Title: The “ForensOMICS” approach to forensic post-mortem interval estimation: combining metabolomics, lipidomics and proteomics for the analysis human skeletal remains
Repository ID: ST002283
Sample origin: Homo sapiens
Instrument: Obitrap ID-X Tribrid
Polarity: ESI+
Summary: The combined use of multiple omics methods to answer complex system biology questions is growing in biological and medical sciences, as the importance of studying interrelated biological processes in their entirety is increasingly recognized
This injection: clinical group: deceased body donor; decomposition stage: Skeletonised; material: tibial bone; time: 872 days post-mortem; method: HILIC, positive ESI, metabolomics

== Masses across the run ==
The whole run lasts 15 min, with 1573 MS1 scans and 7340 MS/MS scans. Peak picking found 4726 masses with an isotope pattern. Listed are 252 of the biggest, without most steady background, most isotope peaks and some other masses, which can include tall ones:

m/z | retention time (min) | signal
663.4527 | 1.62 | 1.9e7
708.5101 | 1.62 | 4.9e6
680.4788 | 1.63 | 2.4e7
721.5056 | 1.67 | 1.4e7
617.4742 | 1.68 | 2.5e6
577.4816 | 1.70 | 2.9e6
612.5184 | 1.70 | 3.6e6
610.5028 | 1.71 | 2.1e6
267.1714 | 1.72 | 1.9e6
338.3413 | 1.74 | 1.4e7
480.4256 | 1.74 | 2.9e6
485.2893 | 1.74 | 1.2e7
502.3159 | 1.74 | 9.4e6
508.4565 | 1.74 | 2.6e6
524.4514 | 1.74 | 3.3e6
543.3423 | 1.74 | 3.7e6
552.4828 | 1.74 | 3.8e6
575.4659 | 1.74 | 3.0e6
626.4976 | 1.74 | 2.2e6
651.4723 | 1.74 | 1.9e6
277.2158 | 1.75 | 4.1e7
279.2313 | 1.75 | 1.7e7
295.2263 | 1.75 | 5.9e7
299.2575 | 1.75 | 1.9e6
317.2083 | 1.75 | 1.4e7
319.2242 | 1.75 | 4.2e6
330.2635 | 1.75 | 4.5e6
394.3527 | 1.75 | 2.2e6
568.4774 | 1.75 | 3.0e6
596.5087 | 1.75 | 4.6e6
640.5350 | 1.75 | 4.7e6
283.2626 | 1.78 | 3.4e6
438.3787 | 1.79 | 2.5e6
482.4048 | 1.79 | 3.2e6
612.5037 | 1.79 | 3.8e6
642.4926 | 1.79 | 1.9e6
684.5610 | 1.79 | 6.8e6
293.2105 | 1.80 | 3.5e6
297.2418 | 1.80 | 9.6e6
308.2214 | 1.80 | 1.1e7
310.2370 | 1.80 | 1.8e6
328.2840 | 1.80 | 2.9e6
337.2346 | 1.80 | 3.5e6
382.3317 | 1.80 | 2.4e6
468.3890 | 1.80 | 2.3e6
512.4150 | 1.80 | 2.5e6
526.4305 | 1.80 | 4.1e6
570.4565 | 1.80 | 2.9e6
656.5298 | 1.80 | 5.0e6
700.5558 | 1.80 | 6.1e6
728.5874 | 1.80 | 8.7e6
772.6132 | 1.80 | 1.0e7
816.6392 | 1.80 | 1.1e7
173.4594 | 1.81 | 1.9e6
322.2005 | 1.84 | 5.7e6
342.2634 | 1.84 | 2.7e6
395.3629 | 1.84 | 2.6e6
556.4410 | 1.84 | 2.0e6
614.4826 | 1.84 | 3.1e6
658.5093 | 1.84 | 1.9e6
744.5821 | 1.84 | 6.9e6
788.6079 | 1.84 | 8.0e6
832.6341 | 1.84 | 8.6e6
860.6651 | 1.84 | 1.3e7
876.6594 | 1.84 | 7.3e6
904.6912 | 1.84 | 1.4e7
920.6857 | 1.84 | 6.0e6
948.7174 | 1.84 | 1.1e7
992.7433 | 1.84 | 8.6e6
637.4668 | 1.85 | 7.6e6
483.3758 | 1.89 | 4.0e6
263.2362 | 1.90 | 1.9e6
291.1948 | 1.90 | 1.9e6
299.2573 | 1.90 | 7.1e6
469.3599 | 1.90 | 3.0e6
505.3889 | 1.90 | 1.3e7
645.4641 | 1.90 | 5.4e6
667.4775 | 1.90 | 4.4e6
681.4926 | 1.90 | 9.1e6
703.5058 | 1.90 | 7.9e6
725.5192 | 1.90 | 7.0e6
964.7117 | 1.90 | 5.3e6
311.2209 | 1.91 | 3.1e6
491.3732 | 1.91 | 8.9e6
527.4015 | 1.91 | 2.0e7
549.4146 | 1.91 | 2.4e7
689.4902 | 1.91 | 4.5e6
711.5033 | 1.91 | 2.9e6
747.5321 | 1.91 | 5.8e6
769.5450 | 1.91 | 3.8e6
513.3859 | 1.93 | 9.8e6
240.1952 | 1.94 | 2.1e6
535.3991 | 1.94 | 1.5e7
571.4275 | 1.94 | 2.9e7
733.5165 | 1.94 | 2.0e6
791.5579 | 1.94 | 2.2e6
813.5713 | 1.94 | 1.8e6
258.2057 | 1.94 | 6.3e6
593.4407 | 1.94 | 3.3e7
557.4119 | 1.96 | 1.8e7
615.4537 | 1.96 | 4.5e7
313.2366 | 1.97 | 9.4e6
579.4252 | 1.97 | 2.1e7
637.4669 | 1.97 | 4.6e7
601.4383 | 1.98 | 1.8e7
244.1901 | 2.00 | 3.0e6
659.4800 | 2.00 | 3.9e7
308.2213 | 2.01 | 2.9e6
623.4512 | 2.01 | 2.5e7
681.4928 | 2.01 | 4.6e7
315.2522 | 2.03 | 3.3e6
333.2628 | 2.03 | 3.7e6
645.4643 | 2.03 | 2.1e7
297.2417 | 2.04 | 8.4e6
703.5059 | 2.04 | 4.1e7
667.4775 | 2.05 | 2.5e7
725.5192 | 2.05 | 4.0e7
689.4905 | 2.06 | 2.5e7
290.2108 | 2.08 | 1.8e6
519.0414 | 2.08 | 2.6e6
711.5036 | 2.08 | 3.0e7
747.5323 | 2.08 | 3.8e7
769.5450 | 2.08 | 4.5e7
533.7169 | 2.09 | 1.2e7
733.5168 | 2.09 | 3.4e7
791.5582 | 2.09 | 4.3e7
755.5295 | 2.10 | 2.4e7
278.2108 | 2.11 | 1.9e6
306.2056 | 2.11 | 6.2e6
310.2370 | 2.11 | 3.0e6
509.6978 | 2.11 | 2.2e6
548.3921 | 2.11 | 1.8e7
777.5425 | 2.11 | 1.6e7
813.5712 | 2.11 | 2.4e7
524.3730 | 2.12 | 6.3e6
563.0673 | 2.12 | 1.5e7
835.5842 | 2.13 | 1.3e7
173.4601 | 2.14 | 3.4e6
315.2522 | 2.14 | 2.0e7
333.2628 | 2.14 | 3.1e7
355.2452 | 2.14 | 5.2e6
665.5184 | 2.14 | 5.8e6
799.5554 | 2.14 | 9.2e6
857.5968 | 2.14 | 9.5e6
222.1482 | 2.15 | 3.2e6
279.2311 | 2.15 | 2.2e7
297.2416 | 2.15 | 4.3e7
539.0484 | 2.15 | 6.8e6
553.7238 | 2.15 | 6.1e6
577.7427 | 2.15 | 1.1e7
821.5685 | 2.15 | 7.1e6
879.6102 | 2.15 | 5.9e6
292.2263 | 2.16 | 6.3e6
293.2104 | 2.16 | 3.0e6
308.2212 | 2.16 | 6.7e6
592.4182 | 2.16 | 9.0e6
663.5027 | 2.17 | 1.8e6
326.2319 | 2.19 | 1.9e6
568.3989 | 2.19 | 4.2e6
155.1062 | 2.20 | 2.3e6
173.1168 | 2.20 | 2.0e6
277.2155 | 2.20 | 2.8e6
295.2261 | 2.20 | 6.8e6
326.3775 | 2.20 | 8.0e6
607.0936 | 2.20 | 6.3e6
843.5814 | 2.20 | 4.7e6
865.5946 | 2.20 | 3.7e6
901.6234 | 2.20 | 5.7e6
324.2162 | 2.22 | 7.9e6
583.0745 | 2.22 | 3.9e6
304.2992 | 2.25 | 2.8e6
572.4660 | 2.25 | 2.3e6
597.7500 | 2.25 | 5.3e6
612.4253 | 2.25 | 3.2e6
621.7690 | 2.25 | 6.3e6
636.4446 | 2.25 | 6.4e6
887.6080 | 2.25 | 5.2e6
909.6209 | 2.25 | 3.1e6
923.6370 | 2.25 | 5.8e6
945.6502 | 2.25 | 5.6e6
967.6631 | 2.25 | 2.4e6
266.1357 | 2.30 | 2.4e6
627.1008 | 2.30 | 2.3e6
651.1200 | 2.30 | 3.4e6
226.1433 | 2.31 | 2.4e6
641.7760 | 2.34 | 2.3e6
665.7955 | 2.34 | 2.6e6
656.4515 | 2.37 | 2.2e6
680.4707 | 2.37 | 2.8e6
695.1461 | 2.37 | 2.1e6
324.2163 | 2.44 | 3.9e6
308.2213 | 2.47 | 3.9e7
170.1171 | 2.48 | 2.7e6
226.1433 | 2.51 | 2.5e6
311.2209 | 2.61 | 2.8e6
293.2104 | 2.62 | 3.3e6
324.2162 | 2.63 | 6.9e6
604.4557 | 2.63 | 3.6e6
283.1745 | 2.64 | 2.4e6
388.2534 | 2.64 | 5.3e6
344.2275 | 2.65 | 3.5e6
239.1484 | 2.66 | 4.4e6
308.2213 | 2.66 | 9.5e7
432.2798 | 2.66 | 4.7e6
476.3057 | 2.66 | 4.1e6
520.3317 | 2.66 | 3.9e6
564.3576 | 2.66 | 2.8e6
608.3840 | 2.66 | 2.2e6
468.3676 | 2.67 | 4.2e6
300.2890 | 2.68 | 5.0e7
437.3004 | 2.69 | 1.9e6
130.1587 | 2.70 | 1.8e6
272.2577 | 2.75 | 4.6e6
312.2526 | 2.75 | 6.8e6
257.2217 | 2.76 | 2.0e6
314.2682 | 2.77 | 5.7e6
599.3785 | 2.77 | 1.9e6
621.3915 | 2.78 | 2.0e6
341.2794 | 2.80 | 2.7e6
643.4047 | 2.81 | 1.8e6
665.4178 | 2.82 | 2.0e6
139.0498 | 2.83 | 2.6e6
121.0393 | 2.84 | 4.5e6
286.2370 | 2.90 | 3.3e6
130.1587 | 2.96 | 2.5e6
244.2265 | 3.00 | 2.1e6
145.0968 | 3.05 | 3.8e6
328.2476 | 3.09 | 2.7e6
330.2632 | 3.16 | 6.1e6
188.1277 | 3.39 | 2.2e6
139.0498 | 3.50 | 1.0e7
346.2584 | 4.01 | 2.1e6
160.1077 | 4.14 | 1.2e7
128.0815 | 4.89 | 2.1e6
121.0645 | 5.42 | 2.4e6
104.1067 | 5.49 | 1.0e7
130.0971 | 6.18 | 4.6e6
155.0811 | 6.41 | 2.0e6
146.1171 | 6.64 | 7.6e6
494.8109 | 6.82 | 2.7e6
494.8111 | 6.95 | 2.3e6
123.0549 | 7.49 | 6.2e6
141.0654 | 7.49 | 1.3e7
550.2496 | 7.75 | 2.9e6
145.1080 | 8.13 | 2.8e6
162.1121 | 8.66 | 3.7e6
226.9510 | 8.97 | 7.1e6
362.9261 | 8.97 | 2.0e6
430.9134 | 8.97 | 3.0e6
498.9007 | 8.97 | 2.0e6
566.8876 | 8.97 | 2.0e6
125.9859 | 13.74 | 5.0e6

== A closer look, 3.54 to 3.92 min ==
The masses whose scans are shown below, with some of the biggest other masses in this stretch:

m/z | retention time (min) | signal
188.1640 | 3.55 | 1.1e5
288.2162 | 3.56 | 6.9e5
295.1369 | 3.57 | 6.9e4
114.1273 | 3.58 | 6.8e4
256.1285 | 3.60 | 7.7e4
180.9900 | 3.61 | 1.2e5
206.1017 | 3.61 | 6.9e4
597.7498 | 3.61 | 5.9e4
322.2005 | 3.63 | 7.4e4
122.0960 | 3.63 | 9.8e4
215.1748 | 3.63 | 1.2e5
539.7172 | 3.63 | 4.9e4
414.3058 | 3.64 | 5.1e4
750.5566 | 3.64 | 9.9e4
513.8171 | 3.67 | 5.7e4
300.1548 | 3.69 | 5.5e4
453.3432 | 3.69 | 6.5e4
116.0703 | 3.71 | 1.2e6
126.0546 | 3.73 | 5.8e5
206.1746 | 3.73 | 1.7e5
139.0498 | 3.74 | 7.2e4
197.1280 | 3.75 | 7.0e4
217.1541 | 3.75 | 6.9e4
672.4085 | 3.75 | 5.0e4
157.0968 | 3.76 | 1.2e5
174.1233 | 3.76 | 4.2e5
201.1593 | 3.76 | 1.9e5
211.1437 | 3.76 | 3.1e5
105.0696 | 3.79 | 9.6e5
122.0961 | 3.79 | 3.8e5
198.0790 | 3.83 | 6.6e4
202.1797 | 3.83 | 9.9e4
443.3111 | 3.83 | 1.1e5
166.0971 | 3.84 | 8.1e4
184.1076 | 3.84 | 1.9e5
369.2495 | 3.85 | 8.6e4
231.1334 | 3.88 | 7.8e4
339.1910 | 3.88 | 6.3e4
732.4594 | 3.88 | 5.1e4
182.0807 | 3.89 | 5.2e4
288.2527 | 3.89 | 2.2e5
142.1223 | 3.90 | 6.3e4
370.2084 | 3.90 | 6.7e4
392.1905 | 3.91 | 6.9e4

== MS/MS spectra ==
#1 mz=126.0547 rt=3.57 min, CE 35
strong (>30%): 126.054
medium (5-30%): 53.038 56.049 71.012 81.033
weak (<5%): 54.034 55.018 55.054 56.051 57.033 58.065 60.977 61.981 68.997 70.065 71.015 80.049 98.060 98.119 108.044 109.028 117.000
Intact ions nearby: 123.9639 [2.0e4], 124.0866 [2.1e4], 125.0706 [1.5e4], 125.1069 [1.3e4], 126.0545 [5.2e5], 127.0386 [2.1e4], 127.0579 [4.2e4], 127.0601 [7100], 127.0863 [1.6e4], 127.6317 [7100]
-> Ion formula C6H8NO2+; adduct and structure open. Confidence 1.00.
Annotated peaks: 53.038 = C4H5+; 54.034 = C3H4N+; 55.018 = C3H3O+; 55.054 = C4H7+; 56.049 = C3H6N+; 57.033 = C3H5O+; 68.997 = C3HO2+; 70.065 = C4H8N+; 71.012 = C3H3O2+; 80.049 = C5H6N+; 81.033 = C5H5O+; 98.060 = C5H8NO+; 108.044 = C6H6NO+; 109.028 = C6H5O2+; 126.054 = C6H8NO2+ (precursor)

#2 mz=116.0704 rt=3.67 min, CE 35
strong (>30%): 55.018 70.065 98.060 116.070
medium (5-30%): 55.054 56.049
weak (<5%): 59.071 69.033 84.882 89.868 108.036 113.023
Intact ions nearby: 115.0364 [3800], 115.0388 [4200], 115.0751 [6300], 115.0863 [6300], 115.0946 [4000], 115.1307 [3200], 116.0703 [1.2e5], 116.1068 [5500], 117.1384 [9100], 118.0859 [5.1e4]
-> Likely formula C5H9NO2 ([M+H]+, ion C5H10NO2+). Confidence 0.93.
Annotated peaks: 55.018 = C3H3O+; 55.054 = C4H7+; 56.049 = C3H6N+; 69.033 = C4H5O+; 70.065 = C4H8N+; 98.060 = C5H8NO+; 116.070 = C5H10NO2+ (precursor)
Structure candidates for C5H9NO2 [M+H]+, most likely first: 0.07 5-hydroxypiperidin-2-one, O=C1CCC(O)CN1; 0.05 5-(hydroxymethyl)pyrrolidin-2-one, O=C1CCC(CO)N1; 0.88 other

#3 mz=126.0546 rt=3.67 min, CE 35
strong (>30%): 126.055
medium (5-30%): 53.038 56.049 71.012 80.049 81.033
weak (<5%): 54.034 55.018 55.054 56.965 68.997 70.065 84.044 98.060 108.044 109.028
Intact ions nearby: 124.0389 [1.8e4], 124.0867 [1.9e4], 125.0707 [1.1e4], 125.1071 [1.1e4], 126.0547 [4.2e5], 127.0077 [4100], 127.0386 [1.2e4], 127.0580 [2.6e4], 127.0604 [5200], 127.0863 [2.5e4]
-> Ion formula C6H8NO2+; adduct and structure open. Confidence 1.00.
Annotated peaks: 53.038 = C4H5+; 54.034 = C3H4N+; 55.018 = C3H3O+; 55.054 = C4H7+; 56.049 = C3H6N+; 68.997 = C3HO2+; 70.065 = C4H8N+; 71.012 = C3H3O2+; 80.049 = C5H6N+; 81.033 = C5H5O+; 84.044 = C4H6NO+; 98.060 = C5H8NO+; 108.044 = C6H6NO+; 109.028 = C6H5O2+; 126.055 = C6H8NO2+ (precursor)

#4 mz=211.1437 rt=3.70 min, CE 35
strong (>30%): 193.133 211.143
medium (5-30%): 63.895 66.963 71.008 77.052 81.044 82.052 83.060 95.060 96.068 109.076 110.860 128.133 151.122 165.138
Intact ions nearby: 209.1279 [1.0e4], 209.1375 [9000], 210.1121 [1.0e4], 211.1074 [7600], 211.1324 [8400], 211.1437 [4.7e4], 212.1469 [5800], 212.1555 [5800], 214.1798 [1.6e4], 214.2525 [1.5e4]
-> Likely formula C11H18N2O2 ([M+H]+, ion C11H19N2O2+). Confidence 0.96. Class: Fatty Acyls.
Annotated peaks: 81.044 = C4H5N2+; 83.060 = C4H7N2+; 95.060 = C5H7N2+; 109.076 = C6H9N2+; 151.122 = C9H15N2+; 165.138 = C10H17N2+; 193.133 = C11H17N2O+; 211.143 = C11H19N2O2+ (precursor)
Structure candidates for C11H18N2O2 [M+H]+, most likely first: 0.44 8-(1H-imidazol-5-yl)octanoic acid, O=C(O)CCCCCCCc1cnc[nH]1; 0.56 other

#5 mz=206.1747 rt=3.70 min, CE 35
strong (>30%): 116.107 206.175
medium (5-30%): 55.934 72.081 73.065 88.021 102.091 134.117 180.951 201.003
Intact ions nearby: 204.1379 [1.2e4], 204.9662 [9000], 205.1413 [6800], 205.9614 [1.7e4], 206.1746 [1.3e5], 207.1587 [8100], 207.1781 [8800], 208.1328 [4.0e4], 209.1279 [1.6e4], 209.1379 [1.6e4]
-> Best ion formula, uncertain: C10H24NO3+. Confidence 0.85.
Annotated peaks: 72.081 = C4H10N+; 73.065 = C4H9O+; 102.091 = C5H12NO+; 116.107 = C6H14NO+; 134.117 = C6H16NO2+; 206.175 = C10H24NO3+ (precursor)
Structure candidates for C10H23NO3 [M+H]+, most likely first: 0.12 4-[4-hydroxybutyl(2-hydroxyethyl)amino]butan-1-ol, OCCCCN(CCO)CCCCO; 0.88 other

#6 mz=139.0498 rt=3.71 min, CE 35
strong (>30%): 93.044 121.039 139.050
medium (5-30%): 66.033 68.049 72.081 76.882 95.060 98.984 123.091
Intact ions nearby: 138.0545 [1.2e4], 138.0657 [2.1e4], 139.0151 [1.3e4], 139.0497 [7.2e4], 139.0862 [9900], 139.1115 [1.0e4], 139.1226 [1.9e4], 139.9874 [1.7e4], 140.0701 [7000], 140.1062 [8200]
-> [M+H]+, C6H6N2O2, O=C(O)C=Cc1cnc[nH]1, Urocanic acid [level 2]. Belongs to Organoheterocyclic compounds / Azoles.
Annotated peaks: 66.033 = C4H4N+; 68.049 = C4H6N+; 93.044 = C5H5N2+; 95.060 = C5H7N2+; 121.039 = C6H5N2O+; 139.050 = C6H7N2O2+ (precursor)

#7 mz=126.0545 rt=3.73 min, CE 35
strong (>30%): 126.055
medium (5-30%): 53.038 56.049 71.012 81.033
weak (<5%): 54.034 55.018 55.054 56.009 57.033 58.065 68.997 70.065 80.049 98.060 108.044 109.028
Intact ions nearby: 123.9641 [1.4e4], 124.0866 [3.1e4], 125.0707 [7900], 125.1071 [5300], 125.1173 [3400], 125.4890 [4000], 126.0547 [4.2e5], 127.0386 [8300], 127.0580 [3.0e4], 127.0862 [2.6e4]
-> Ion formula C6H8NO2+; adduct and structure open. Confidence 1.00.
Annotated peaks: 53.038 = C4H5+; 54.034 = C3H4N+; 55.018 = C3H3O+; 55.054 = C4H7+; 56.049 = C3H6N+; 57.033 = C3H5O+; 68.997 = C3HO2+; 70.065 = C4H8N+; 71.012 = C3H3O2+; 80.049 = C5H6N+; 81.033 = C5H5O+; 98.060 = C5H8NO+; 108.044 = C6H6NO+; 109.028 = C6H5O2+; 126.055 = C6H8NO2+ (precursor)

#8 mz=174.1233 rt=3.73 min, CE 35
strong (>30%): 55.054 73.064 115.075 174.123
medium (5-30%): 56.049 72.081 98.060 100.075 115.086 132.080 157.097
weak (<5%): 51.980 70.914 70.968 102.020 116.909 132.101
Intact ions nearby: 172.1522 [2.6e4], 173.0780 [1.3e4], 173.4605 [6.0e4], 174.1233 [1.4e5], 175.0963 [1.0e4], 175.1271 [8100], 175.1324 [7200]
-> Likely formula C7H15N3O2 ([M+H]+, ion C7H16N3O2+). Confidence 0.96.
Annotated peaks: 55.054 = C4H7+; 56.049 = C3H6N+; 72.081 = C4H10N+; 73.064 = C4H9O+; 98.060 = C5H8NO+; 100.075 = C5H10NO+; 115.075 = C6H11O2+; 115.086 = C5H11N2O+; 132.101 = C6H14NO2+; 157.097 = C7H13N2O2+; 174.123 = C7H16N3O2+ (precursor)

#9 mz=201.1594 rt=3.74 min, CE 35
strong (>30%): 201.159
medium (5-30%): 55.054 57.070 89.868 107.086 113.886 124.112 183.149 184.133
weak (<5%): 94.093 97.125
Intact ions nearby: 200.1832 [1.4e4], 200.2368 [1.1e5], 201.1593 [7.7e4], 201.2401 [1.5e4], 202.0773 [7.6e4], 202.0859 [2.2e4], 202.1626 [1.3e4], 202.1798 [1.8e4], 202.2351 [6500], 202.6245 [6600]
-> Ion formula C10H21N2O2+; adduct and structure open. Confidence 0.90.
Annotated peaks: 55.054 = C4H7+; 57.070 = C4H9+; 107.086 = C8H11+; 124.112 = C8H14N+; 183.149 = C10H19N2O+; 184.133 = C10H18NO2+; 201.159 = C10H21N2O2+ (precursor)

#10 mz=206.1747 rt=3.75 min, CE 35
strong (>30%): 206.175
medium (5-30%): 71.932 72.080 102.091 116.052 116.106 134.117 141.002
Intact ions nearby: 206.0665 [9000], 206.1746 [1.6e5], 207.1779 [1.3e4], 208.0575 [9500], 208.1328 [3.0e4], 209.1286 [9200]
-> Ion formula C10H24NO3+; adduct and structure open. Confidence 0.93.
Annotated peaks: 72.080 = C4H10N+; 102.091 = C5H12NO+; 116.106 = C6H14NO+; 134.117 = C6H16NO2+; 206.175 = C10H24NO3+ (precursor)

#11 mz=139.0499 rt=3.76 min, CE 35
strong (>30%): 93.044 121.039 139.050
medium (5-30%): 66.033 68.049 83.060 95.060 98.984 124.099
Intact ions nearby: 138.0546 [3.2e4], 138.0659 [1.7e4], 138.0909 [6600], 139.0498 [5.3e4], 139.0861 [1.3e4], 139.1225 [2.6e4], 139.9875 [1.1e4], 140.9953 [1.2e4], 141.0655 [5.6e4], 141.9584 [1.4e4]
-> Neutral formula C6H6N2O2 ([M+H]+); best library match Urocanic acid, SMILES O=C(O)C=Cc1cnc[nH]1. Belongs to Organoheterocyclic compounds > Azoles.
Annotated peaks: 66.033 = C4H4N+; 68.049 = C4H6N+; 93.044 = C5H5N2+; 95.060 = C5H7N2+; 121.039 = C6H5N2O+; 139.050 = C6H7N2O2+ (precursor)

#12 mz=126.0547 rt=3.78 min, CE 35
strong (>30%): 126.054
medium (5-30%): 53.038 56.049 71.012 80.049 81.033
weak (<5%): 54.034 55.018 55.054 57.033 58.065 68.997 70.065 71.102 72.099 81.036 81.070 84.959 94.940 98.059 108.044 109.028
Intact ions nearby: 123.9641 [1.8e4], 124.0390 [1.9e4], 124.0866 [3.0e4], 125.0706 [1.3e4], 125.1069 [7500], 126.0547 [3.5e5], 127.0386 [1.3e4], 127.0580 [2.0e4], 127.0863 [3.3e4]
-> Likely formula C6H7NO2 ([M+H]+, ion C6H8NO2+). Confidence 0.99.
Annotated peaks: 53.038 = C4H5+; 54.034 = C3H4N+; 55.018 = C3H3O+; 55.054 = C4H7+; 56.049 = C3H6N+; 57.033 = C3H5O+; 68.997 = C3HO2+; 70.065 = C4H8N+; 71.012 = C3H3O2+; 80.049 = C5H6N+; 81.033 = C5H5O+; 98.059 = C5H8NO+; 108.044 = C6H6NO+; 109.028 = C6H5O2+; 126.054 = C6H8NO2+ (precursor)
Structure candidates for C6H7NO2 [M+H]+, most likely first: 0.06 2-methyl-4H-1,4-oxazepin-5-one, CC1=CNC(=O)C=CO1; 0.04 Cc1occc(=O)c1N (in silico); 0.03 Cc1c(N)occc1=O (in silico); 0.87 other

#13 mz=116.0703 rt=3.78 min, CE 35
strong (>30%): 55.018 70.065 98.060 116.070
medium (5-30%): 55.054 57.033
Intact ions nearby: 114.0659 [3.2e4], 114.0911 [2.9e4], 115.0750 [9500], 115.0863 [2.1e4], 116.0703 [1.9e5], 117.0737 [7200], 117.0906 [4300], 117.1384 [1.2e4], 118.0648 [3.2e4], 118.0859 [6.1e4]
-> Likely formula C5H9NO2 ([M+H]+, ion C5H10NO2+). Confidence 0.93.
Annotated peaks: 55.018 = C3H3O+; 55.054 = C4H7+; 57.033 = C3H5O+; 70.065 = C4H8N+; 98.060 = C5H8NO+; 116.070 = C5H10NO2+ (precursor)
Structure candidates for C5H9NO2 [M+H]+, most likely first: 0.07 5-(hydroxymethyl)pyrrolidin-2-one, O=C1CCC(CO)N1; 0.04 5-iminopentanoic acid, N=CCCCC(=O)O; 0.89 other

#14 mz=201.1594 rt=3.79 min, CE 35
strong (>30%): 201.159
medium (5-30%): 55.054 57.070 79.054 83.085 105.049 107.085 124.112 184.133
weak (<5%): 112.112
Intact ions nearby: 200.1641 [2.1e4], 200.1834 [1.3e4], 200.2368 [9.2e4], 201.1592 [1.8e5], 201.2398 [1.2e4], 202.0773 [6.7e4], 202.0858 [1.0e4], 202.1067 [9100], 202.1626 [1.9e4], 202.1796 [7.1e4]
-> Best ion formula, uncertain: C10H21N2O2+. Confidence 0.76.
Annotated peaks: 55.054 = C4H7+; 57.070 = C4H9+; 79.054 = C6H7+; 83.085 = C6H11+; 107.085 = C8H11+; 112.112 = C7H14N+; 124.112 = C8H14N+; 184.133 = C10H18NO2+; 201.159 = C10H21N2O2+ (precursor)

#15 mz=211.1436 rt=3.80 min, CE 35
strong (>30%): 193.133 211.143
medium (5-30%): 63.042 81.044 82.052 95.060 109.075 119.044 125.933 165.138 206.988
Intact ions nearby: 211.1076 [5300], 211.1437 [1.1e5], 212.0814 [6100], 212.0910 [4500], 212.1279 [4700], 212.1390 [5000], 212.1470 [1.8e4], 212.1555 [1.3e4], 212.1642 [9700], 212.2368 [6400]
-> Likely formula C11H18N2O2 ([M+H]+, ion C11H19N2O2+). Confidence 0.98. Class: Fatty Acyls.
Annotated peaks: 81.044 = C4H5N2+; 95.060 = C5H7N2+; 109.075 = C6H9N2+; 165.138 = C10H17N2+; 193.133 = C11H17N2O+; 211.143 = C11H19N2O2+ (precursor)
Structure candidates for C11H18N2O2 [M+H]+, most likely first: 0.44 8-(1H-imidazol-5-yl)octanoic acid, O=C(O)CCCCCCCc1cnc[nH]1; 0.56 other

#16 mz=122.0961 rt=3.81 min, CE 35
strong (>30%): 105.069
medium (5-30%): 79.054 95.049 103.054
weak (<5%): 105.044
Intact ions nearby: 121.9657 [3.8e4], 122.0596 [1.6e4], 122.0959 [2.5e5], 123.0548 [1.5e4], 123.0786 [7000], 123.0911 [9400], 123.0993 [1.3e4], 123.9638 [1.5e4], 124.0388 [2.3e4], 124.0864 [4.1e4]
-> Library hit: Phenethylamine; C8H11N; [M+H]+; NCCc1ccccc1. Compound class: Benzenoids / Benzene and substituted derivatives.
Annotated peaks: 79.054 = C6H7+; 105.069 = C8H9+

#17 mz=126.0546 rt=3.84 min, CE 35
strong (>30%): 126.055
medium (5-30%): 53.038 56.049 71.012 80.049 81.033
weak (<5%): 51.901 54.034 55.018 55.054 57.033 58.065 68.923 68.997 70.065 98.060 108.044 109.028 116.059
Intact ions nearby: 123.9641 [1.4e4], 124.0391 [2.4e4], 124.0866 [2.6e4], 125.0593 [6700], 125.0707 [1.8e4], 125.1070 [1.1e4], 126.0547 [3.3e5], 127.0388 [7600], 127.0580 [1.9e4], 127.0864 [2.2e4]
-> Likely formula C6H7NO2 ([M+H]+, ion C6H8NO2+). Confidence 0.99.
Annotated peaks: 53.038 = C4H5+; 54.034 = C3H4N+; 55.018 = C3H3O+; 55.054 = C4H7+; 56.049 = C3H6N+; 57.033 = C3H5O+; 68.997 = C3HO2+; 70.065 = C4H8N+; 71.012 = C3H3O2+; 80.049 = C5H6N+; 81.033 = C5H5O+; 98.060 = C5H8NO+; 108.044 = C6H6NO+; 109.028 = C6H5O2+; 126.055 = C6H8NO2+ (precursor)
Structure candidates for C6H7NO2 [M+H]+, most likely first: 0.06 2-methyl-4H-1,4-oxazepin-5-one, CC1=CNC(=O)C=CO1; 0.04 Cc1occc(=O)c1N (in silico); 0.03 Cc1c(N)occc1=O (in silico); 0.87 other

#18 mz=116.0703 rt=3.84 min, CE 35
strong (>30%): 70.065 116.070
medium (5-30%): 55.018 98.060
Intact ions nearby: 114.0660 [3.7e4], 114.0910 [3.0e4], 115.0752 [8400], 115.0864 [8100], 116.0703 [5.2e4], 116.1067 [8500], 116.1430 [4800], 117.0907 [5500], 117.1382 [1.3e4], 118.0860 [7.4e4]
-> Likely formula C5H9NO2 ([M+H]+, ion C5H10NO2+). Confidence 0.93.
Annotated peaks: 55.018 = C3H3O+; 70.065 = C4H8N+; 98.060 = C5H8NO+; 116.070 = C5H10NO2+ (precursor)
Structure candidates for C5H9NO2 [M+H]+, most likely first: 0.48 Proline, O=C(O)C1CCCN1; 0.06 4-iminopentanoic acid, CC(=N)CCC(=O)O; 0.46 other

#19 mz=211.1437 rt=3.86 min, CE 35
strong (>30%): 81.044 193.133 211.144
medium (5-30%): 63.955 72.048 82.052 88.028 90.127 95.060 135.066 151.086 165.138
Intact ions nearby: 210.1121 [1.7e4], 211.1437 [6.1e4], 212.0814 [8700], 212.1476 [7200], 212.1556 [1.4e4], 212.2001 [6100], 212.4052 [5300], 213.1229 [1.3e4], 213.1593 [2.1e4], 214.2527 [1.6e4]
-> Likely formula C11H18N2O2 ([M+H]+, ion C11H19N2O2+). Confidence 0.95. Class: Fatty Acyls.
Annotated peaks: 81.044 = C4H5N2+; 95.060 = C5H7N2+; 151.086 = C8H11N2O+; 165.138 = C10H17N2+; 193.133 = C11H17N2O+; 211.144 = C11H19N2O2+ (precursor)
Structure candidates for C11H18N2O2 [M+H]+, most likely first: 0.44 8-(1H-imidazol-5-yl)octanoic acid, O=C(O)CCCCCCCc1cnc[nH]1; 0.56 other

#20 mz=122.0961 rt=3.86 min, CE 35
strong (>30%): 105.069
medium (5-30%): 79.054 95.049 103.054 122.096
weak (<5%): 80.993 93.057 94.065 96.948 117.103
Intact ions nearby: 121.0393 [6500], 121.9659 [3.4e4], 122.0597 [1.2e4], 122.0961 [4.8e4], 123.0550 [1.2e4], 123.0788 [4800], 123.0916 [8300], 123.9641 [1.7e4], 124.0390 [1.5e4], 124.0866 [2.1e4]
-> Ion formula C8H12N+; adduct and structure open. Confidence 1.00. Class: Benzene and substituted derivatives.
Annotated peaks: 79.054 = C6H7+; 94.065 = C6H8N+; 105.069 = C8H9+; 122.096 = C8H12N+ (precursor)

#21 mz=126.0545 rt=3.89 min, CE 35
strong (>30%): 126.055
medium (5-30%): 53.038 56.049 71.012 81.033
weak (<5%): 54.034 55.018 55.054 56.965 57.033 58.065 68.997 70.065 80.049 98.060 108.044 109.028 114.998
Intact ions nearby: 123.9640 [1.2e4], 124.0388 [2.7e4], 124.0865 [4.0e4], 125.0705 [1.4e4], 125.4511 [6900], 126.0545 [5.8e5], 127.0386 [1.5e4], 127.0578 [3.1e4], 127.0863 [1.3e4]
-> Likely formula C6H7NO2 ([M+H]+, ion C6H8NO2+). Confidence 0.99.
Annotated peaks: 53.038 = C4H5+; 54.034 = C3H4N+; 55.018 = C3H3O+; 55.054 = C4H7+; 56.049 = C3H6N+; 57.033 = C3H5O+; 68.997 = C3HO2+; 70.065 = C4H8N+; 71.012 = C3H3O2+; 80.049 = C5H6N+; 81.033 = C5H5O+; 98.060 = C5H8NO+; 108.044 = C6H6NO+; 109.028 = C6H5O2+; 126.055 = C6H8NO2+ (precursor)
Structure candidates for C6H7NO2 [M+H]+, most likely first: 0.06 2-methyl-4H-1,4-oxazepin-5-one, CC1=CNC(=O)C=CO1; 0.04 Cc1occc(=O)c1N (in silico); 0.03 Cc1c(N)occc1=O (in silico); 0.87 other

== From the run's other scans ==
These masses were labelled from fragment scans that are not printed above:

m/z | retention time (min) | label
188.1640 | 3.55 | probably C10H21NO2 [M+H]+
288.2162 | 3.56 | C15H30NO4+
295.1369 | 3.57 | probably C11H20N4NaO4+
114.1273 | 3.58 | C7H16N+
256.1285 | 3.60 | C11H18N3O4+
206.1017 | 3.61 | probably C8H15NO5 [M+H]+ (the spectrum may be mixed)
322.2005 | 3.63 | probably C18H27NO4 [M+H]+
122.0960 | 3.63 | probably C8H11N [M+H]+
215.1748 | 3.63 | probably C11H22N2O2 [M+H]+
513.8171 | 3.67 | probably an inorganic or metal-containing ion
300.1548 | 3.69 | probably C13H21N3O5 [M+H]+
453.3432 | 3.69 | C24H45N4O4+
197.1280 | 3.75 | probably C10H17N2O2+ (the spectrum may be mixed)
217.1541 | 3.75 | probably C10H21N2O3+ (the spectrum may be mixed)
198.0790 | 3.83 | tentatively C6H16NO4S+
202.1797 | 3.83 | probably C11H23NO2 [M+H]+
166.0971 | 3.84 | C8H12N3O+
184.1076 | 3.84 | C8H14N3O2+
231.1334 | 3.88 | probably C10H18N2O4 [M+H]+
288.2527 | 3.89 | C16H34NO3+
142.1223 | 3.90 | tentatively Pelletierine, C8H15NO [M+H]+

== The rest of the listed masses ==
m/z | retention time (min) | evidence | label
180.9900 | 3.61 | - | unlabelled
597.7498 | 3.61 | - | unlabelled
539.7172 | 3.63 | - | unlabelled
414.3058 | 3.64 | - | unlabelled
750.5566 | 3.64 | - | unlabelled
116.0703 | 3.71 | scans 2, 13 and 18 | probably C5H9NO2 [M+H]+
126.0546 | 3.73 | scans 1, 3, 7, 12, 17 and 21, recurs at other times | probably C6H7NO2 [M+H]+ (perhaps background, or a peak's tail)
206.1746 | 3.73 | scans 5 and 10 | tentatively C10H24NO3+
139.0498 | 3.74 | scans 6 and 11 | putatively Urocanic acid, C6H6N2O2 [M+H]+
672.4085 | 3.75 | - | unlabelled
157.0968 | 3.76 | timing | probably [M+H-NH3]+ of the molecule that gives 174.1233 (C7H15N3O2)
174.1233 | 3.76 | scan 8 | probably C7H15N3O2 [M+H]+
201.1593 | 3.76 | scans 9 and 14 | C10H21N2O2+
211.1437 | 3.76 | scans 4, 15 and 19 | probably C11H18N2O2 [M+H]+
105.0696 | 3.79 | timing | probably [M+H-NH3]+ of the molecule that gives 122.0961 (putatively Phenethylamine)
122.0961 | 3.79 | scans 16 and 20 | putatively Phenethylamine, C8H11N [M+H]+
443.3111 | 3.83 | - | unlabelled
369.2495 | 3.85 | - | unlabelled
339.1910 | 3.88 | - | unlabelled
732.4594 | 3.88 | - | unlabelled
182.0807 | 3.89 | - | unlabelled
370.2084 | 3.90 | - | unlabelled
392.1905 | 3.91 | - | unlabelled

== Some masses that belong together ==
- At 3.76 min, 2 masses probably come from one molecule, C7H15N3O2: 174.1233 [M+H]+ and 157.0968 [M+H-NH3]+.
- At 3.79 min, 2 masses probably come from one molecule, putatively Phenethylamine (C8H11N): 122.0961 [M+H]+ and 105.0696 [M+H-NH3]+.